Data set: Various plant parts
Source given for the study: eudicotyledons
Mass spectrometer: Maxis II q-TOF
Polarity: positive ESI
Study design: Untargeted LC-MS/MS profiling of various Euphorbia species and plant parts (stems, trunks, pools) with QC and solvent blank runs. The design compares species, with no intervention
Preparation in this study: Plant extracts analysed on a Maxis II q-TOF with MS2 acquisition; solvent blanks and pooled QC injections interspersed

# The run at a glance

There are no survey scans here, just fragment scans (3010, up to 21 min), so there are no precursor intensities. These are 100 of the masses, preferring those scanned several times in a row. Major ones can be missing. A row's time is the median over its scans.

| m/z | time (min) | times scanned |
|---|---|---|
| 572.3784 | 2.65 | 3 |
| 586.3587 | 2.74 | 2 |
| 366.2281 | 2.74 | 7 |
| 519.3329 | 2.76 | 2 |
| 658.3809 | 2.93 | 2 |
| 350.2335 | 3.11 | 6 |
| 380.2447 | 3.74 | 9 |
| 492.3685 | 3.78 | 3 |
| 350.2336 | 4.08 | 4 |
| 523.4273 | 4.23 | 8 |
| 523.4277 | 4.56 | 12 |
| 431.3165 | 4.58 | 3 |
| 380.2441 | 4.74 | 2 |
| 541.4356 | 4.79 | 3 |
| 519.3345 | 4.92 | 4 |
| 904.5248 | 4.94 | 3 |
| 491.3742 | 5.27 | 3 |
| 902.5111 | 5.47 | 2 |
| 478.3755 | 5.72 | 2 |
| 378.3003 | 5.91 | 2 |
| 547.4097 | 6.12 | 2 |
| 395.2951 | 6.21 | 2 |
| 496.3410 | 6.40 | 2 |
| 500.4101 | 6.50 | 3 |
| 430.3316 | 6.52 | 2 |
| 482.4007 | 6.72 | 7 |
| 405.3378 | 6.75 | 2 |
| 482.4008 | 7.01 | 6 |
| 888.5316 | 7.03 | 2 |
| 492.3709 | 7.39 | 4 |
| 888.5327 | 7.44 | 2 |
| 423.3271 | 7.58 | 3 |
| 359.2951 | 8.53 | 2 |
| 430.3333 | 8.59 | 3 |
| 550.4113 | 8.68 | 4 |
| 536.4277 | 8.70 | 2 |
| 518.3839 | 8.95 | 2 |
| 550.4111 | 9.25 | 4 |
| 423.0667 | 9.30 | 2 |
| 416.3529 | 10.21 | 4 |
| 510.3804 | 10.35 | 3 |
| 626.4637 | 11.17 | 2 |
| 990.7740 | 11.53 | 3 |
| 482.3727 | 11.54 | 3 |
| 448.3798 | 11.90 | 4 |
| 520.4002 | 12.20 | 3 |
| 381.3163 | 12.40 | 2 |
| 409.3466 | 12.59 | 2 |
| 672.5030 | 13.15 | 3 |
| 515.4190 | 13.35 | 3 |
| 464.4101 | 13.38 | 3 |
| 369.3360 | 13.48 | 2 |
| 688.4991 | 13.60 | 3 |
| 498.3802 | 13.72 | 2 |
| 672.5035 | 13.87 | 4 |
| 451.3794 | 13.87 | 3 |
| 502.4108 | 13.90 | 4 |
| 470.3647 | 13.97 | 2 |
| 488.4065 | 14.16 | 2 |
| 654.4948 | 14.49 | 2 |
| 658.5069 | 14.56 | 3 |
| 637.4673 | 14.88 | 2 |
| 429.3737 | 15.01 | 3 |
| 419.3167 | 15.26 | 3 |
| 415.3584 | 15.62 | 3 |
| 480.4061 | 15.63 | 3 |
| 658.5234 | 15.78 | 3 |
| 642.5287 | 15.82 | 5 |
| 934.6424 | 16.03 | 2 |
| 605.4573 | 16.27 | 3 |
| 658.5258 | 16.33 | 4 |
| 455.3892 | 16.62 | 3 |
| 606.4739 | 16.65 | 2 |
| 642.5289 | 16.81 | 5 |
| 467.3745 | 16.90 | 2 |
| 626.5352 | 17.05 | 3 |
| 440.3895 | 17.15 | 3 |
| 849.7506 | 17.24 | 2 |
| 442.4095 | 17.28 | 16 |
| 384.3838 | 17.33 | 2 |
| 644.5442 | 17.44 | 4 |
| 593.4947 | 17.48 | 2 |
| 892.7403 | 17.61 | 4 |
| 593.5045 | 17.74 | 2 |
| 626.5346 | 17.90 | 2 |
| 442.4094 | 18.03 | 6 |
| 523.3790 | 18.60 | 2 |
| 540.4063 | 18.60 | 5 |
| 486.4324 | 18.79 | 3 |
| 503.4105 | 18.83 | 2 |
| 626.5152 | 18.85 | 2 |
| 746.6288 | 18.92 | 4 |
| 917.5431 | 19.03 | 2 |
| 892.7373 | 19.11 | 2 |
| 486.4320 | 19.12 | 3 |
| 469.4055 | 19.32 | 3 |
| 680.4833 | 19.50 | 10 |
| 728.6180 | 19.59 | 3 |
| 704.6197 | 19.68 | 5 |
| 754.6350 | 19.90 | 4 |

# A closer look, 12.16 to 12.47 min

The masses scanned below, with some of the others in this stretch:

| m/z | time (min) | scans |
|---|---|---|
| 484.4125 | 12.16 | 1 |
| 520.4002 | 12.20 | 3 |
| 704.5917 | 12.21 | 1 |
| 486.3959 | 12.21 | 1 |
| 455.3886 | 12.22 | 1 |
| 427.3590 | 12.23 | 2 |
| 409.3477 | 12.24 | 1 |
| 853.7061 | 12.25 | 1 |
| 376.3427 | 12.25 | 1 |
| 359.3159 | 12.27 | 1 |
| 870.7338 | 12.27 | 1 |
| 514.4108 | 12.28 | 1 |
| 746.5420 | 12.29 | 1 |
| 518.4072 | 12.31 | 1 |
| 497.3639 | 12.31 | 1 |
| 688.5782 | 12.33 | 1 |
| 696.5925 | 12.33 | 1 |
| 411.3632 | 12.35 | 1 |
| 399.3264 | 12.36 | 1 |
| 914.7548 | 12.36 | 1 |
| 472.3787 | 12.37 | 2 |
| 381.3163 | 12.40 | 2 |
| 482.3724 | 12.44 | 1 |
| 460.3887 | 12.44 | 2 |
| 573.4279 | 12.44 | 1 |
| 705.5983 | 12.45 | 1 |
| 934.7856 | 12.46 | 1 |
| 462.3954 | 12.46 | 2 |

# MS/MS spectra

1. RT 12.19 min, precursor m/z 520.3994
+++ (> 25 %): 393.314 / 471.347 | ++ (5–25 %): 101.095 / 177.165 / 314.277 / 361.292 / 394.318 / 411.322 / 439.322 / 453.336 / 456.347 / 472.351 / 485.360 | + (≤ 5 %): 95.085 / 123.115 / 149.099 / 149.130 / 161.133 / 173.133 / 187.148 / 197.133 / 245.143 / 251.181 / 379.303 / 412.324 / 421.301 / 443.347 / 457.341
The ion is C31H54NO5+. (p = 0.99).
Peak assignments:
- 485.360 = C31H49O4+ loss of H2O + NH3
- 471.347 = C30H47O4+
- 456.347 = C29H46NO3+
- 453.336 = C30H45O3+
- 439.322 = C29H43O3+
- 393.314 = C28H41O+
- 197.133 = C15H17+

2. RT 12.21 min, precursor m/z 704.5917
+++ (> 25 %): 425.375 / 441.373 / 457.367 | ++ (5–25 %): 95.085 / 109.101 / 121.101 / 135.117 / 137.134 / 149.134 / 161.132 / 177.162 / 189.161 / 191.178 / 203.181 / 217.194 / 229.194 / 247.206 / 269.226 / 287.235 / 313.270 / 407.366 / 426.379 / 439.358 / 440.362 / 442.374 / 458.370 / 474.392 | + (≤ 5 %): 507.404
Fragments with one fitting formula: 109.101 C8H13+, 95.085 C7H11+.

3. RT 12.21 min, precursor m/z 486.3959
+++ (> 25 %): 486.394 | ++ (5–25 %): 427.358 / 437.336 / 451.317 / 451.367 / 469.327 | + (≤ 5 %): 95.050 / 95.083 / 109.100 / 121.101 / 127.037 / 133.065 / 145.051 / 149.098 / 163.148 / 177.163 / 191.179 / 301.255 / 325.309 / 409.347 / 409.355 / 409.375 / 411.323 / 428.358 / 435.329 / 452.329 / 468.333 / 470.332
Unknown.

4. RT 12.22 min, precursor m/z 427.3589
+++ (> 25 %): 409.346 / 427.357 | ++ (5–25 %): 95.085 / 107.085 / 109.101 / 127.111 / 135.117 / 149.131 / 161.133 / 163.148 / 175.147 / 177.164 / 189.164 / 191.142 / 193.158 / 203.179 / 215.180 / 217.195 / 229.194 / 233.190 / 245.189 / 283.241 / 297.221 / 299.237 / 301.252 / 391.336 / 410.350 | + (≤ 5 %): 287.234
The ion is C29H47O2+. (p = 1.00).
Peak assignments:
- 427.357 = precursor
- 409.346 = C29H45O+ loss of H2O
- 391.336 = C29H43+ loss of 2 H2O
- 301.252 = C21H33O+
- 299.237 = C21H31O+
- 297.221 = C21H29O+
- 283.241 = C21H31+
- 245.189 = C17H25O+
- 233.190 = C16H25O+
- 229.194 = C17H25+
- 217.195 = C16H25+
- 215.180 = C16H23+
- 203.179 = C15H23+
- 193.158 = C13H21O+
- 191.142 = C13H19O+
- 189.164 = C14H21+
- 177.164 = C13H21+
- 127.111 = C8H15O+
- 109.101 = C8H13+
- 107.085 = C8H11+
- 95.085 = C7H11+

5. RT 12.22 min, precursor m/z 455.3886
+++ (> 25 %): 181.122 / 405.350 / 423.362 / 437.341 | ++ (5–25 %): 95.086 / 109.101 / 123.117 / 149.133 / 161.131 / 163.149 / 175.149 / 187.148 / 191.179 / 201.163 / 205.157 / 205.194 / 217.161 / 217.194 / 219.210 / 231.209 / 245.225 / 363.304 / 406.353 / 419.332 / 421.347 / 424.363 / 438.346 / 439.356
Likely formula C31H50O2 ([M+H]+, ion C31H51O2+). (p = 0.85). Likely class: Prenol lipids.
Peak assignments:
- 439.356 = C30H47O2+ loss of CH4
- 423.362 = C30H47O+ loss of CH4O
- 421.347 = C30H45O+
- 405.350 = C30H45+
- 219.210 = C16H27+
- 217.194 = C16H25+
- 205.194 = C15H25+
- 201.163 = C15H21+
- 191.179 = C14H23+
- 187.148 = C14H19+
- 181.122 = C11H17O2+
- 109.101 = C8H13+
- 95.086 = C7H11+

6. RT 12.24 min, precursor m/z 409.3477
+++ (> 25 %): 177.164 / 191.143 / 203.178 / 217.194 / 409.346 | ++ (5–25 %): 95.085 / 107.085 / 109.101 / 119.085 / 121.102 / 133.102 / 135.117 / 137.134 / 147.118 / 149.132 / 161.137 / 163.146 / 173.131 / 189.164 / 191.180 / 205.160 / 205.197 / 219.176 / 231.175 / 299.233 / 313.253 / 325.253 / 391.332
The ion is C29H45O+. A better scan would help confirm this. (p = 0.94).
Peak assignments:
- 409.346 = precursor
- 325.253 = C23H33O+ loss of C6H12
- 313.253 = C22H33O+ loss of C7H12
- 231.175 = C16H23O+
- 217.194 = C16H25+
- 203.178 = C15H23+
- 191.180 = C14H23+
- 191.143 = C13H19O+
- 189.164 = C14H21+
- 177.164 = C13H21+
- 119.085 = C9H11+
- 109.101 = C8H13+
- 107.085 = C8H11+
- 95.085 = C7H11+

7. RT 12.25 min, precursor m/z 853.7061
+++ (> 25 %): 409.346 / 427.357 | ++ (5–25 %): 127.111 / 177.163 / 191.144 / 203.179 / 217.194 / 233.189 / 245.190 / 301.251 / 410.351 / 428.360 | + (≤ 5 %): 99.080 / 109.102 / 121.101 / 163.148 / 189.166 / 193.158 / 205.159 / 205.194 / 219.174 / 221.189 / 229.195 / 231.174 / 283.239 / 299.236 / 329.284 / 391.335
Tentative composition C58H93O4+. (p = 0.77).
Peak assignments:
- 427.357 = C29H47O2+
- 409.346 = C29H45O+
- 299.236 = C21H31O+
- 245.190 = C17H25O+
- 233.189 = C16H25O+
- 229.195 = C17H25+
- 217.194 = C16H25+
- 203.179 = C15H23+
- 191.144 = C13H19O+
- 177.163 = C13H21+
- 127.111 = C8H15O+
- 109.102 = C8H13+

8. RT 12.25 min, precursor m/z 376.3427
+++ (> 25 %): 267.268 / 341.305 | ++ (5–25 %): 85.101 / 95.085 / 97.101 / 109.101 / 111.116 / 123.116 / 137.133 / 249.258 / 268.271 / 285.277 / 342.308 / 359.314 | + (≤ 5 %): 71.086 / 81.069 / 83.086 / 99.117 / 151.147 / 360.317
Probably MG 18:0, C21H42O4, as [M+NH4]+. (p = 0.87).
Peak assignments:
- 359.314 = C21H43O4+ loss of NH3
- 341.305 = C21H41O3+ loss of H2O + NH3
- 285.277 = C18H37O2+ loss of C3H9NO2
- 267.268 = C18H35O+
- 249.258 = C18H33+
- 137.133 = C10H17+
- 111.116 = C8H15+
- 109.101 = C8H13+
- 97.101 = C7H13+
- 95.085 = C7H11+
- 85.101 = C6H13+

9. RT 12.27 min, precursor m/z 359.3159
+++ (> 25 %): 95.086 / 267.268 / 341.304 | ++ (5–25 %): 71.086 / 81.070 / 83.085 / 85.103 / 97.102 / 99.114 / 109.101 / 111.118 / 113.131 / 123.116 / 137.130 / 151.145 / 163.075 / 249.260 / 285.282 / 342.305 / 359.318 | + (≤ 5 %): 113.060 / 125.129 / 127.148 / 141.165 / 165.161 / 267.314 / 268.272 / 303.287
Elutes with scan 8, and the two masses fit one molecule, C21H42O4, as [M+NH4]+ there and [M+H]+ here. Tentative: MG 18:0 (C21H42O4, [M+H]+). Belongs to monoacylglycerol.
Peak assignments:
- 359.318 = precursor
- 341.304 = C21H41O3+ loss of H2O
- 267.268 = C18H35O+ loss of C3H8O3
- 109.101 = C8H13+
- 97.102 = C7H13+
- 95.086 = C7H11+
- 83.085 = C6H11+
- 81.070 = C6H9+
- 71.086 = C5H11+

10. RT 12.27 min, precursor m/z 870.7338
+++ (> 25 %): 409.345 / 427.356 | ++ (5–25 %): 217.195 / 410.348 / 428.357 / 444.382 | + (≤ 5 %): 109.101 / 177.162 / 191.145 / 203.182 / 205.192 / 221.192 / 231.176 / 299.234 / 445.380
Likely formula C29H46O2 ([2M+NH4]+, ion C58H96NO4+). This ion alone may not settle the call. (p = 0.90).
Peak assignments:
- 444.382 = C29H50NO2+
- 427.356 = C29H47O2+
- 409.345 = C29H45O+
- 217.195 = C16H25+

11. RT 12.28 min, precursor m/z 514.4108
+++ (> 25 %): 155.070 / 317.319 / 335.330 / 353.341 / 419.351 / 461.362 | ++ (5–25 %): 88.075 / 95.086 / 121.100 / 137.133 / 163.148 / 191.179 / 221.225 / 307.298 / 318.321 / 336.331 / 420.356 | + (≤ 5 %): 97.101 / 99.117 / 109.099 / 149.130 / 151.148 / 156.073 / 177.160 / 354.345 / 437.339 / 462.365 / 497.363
Likely formula C29H52O6 ([M+NH4]+, ion C29H56NO6+). (p = 0.98).
Peak assignments:
- 461.362 = C29H49O4+ loss of 2 H2O + NH3
- 419.351 = C27H47O3+
- 353.341 = C23H45O2+
- 335.330 = C23H43O+
- 317.319 = C23H41+
- 221.225 = C16H29+
- 191.179 = C14H23+
- 155.070 = C8H11O3+
- 151.148 = C11H19+
- 137.133 = C10H17+
- 95.086 = C7H11+

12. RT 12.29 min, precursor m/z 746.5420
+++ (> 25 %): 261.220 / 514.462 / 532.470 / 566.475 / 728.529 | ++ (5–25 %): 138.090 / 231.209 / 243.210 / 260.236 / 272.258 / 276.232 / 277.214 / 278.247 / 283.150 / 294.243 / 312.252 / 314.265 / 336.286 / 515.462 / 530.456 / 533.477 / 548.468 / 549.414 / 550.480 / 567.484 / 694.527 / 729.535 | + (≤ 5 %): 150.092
Likely formula C40H75NO11 ([M+H]+, ion C40H76NO11+). (p = 0.87).
Peak assignments:
- 728.529 = C40H74NO10+ loss of H2O
- 566.475 = C34H64NO5+
- 550.480 = C34H64NO4+
- 548.468 = C34H62NO4+
- 533.477 = C31H65O6+
- 312.252 = C18H34NO3+
- 294.243 = C18H32NO2+
- 278.247 = C18H32NO+
- 276.232 = C18H30NO+
- 272.258 = C16H34NO2+
- 261.220 = C18H29O+
- 260.236 = C18H30N+
- 243.210 = C18H27+
- 150.092 = C9H12NO+

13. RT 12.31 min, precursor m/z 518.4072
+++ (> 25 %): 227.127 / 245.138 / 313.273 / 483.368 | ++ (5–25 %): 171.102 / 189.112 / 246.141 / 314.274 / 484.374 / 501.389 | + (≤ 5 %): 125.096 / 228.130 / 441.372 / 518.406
Tentative composition C28H56NO7+.
Peak assignments:
- 518.406 = precursor
- 483.368 = C28H51O6+ loss of H2O + NH3
- 313.273 = C19H37O3+
- 245.138 = C12H21O5+
- 227.127 = C12H19O4+
- 189.112 = C9H17O4+
- 171.102 = C9H15O3+

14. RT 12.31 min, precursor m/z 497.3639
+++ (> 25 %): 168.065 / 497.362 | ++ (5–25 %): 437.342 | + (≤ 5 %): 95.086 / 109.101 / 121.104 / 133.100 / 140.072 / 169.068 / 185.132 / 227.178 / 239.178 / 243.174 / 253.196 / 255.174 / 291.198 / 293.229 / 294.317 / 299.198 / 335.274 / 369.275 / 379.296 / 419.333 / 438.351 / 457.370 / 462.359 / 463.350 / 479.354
Tentative composition C32H49O4+.

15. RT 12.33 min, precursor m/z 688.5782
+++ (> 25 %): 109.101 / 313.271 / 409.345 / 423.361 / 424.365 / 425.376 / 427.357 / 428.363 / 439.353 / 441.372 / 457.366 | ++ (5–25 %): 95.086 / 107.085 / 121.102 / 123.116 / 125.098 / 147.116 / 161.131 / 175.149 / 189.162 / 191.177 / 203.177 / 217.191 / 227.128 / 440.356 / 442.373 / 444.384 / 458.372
Fragments with one fitting formula: 109.101 C8H13+, 107.085 C8H11+, 95.086 C7H11+.

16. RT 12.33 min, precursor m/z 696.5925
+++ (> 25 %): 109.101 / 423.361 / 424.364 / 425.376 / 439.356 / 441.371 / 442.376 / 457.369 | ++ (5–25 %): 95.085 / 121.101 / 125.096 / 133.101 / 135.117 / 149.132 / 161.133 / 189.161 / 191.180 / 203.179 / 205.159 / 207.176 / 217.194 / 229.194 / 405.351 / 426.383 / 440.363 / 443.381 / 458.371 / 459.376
Tentative composition C45H78NO4+. (p = 0.63).
Peak assignments:
- 457.369 = C30H49O3+
- 441.371 = C30H49O2+
- 440.363 = C30H48O2+•
- 439.356 = C30H47O2+
- 425.376 = C30H49O+
- 423.361 = C30H47O+
- 405.351 = C30H45+
- 229.194 = C17H25+
- 205.159 = C14H21O+
- 203.179 = C15H23+
- 191.180 = C14H23+
- 125.096 = C8H13O+
- 109.101 = C8H13+
- 95.085 = C7H11+

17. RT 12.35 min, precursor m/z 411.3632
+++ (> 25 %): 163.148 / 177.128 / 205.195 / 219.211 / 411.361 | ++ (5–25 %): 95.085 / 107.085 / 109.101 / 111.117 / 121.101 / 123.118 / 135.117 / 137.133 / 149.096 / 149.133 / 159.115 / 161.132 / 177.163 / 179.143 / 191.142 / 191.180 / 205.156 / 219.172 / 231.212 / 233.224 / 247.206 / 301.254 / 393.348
Likely formula C29H46O ([M+H]+, ion C29H47O+). (p = 0.85).
Peak assignments:
- 411.361 = precursor
- 301.254 = C21H33O+
- 247.206 = C17H27O+
- 231.212 = C17H27+
- 219.211 = C16H27+
- 205.195 = C15H25+
- 191.180 = C14H23+
- 179.143 = C12H19O+
- 177.163 = C13H21+
- 177.128 = C12H17O+
- 149.096 = C10H13O+
- 137.133 = C10H17+
- 111.117 = C8H15+
- 109.101 = C8H13+
- 107.085 = C8H11+
- 95.085 = C7H11+

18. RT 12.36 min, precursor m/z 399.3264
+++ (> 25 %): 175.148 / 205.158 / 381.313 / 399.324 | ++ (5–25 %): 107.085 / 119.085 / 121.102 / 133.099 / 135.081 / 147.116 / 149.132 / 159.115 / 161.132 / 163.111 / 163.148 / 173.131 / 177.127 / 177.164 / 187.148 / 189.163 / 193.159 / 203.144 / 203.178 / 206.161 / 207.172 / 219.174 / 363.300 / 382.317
The ion is C27H43O2+. (p = 1.00).
Peak assignments:
- 399.324 = precursor
- 381.313 = C27H41O+ loss of H2O
- 219.174 = C15H23O+
- 205.158 = C14H21O+
- 203.178 = C15H23+
- 193.159 = C13H21O+
- 189.163 = C14H21+
- 187.148 = C14H19+
- 177.164 = C13H21+
- 177.127 = C12H17O+
- 163.111 = C11H15O+
- 135.081 = C9H11O+
- 119.085 = C9H11+
- 107.085 = C8H11+

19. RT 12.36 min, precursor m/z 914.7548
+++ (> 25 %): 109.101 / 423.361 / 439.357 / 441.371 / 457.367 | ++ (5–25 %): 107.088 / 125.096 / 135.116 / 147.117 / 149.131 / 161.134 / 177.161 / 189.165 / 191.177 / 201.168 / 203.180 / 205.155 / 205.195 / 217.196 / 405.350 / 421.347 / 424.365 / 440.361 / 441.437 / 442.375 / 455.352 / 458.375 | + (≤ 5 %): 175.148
Fragments with one fitting formula: 109.101 C8H13+.

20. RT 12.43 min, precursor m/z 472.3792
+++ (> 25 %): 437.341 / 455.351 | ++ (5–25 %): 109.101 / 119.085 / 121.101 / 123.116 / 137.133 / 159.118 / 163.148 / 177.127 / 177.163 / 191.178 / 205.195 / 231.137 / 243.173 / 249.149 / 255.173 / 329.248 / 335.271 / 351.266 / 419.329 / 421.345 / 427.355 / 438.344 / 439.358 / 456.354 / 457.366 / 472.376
The ion is C30H50NO3+. (p = 1.00).
Peak assignments:
- 472.376 = precursor
- 455.351 = C30H47O3+ loss of NH3
- 437.341 = C30H45O2+ loss of H2O + NH3
- 427.355 = C29H47O2+ loss of CH3NO
- 419.329 = C30H43O+ loss of 2 H2O + NH3
- 329.248 = C22H33O2+
- 255.173 = C18H23O+
- 249.149 = C15H21O3+
- 205.195 = C15H25+
- 177.127 = C12H17O+
- 159.118 = C12H15+
- 137.133 = C10H17+
- 119.085 = C9H11+
- 109.101 = C8H13+

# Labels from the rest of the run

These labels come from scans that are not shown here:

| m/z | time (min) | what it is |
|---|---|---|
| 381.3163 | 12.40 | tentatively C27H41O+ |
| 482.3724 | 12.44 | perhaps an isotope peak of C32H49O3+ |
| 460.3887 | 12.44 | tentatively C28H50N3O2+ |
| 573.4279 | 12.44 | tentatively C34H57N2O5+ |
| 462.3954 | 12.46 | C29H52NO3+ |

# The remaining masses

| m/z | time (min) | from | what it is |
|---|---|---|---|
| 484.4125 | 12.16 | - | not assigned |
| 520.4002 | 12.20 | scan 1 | C31H54NO5+ |
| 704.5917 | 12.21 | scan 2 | not assigned |
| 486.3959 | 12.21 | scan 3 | not assigned |
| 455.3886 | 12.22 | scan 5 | probably C31H50O2 [M+H]+ |
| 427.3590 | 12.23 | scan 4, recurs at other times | C29H47O2+ (perhaps background, or a peak's tail) |
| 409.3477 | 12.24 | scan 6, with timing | probably [M+H-H2O]+ of the molecule that gives 870.7338 (C29H46O2) |
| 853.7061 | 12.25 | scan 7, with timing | probably [2M+H]+ of the molecule that gives 870.7338 (C29H46O2) |
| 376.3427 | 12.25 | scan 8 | likely MG 18:0, C21H42O4 [M+NH4]+ |
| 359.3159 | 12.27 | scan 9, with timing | probably [M+H]+ of the molecule that gives 376.3427 (likely MG 18:0) |
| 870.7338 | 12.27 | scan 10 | probably C29H46O2 [2M+NH4]+ |
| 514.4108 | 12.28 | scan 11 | probably C29H52O6 [M+NH4]+ |
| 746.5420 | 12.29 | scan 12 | probably C40H75NO11 [M+H]+ |
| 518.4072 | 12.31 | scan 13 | tentatively C28H56NO7+ |
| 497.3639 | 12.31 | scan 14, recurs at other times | tentatively C32H49O4+ (perhaps background, or a peak's tail) |
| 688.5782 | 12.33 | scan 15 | not assigned |
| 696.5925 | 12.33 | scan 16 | tentatively C45H78NO4+ |
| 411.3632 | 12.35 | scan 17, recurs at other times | probably C29H46O [M+H]+ (perhaps background, or a peak's tail) |
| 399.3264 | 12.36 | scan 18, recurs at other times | C27H43O2+ (perhaps background, or a peak's tail) |
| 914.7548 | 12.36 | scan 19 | not assigned |
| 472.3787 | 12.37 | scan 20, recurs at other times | C30H50NO3+ (perhaps background, or a peak's tail) |
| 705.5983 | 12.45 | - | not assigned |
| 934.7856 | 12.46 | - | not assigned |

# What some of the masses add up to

- At 12.25 min, 2 masses probably come from one molecule, likely MG 18:0 (C21H42O4): 376.3427 [M+NH4]+ and 359.3159 [M+H]+.
- At 12.27 min, 3 masses probably come from one molecule, C29H46O2: 870.7338 [2M+NH4]+, 409.3477 [M+H-H2O]+ and 853.7061 [2M+H]+.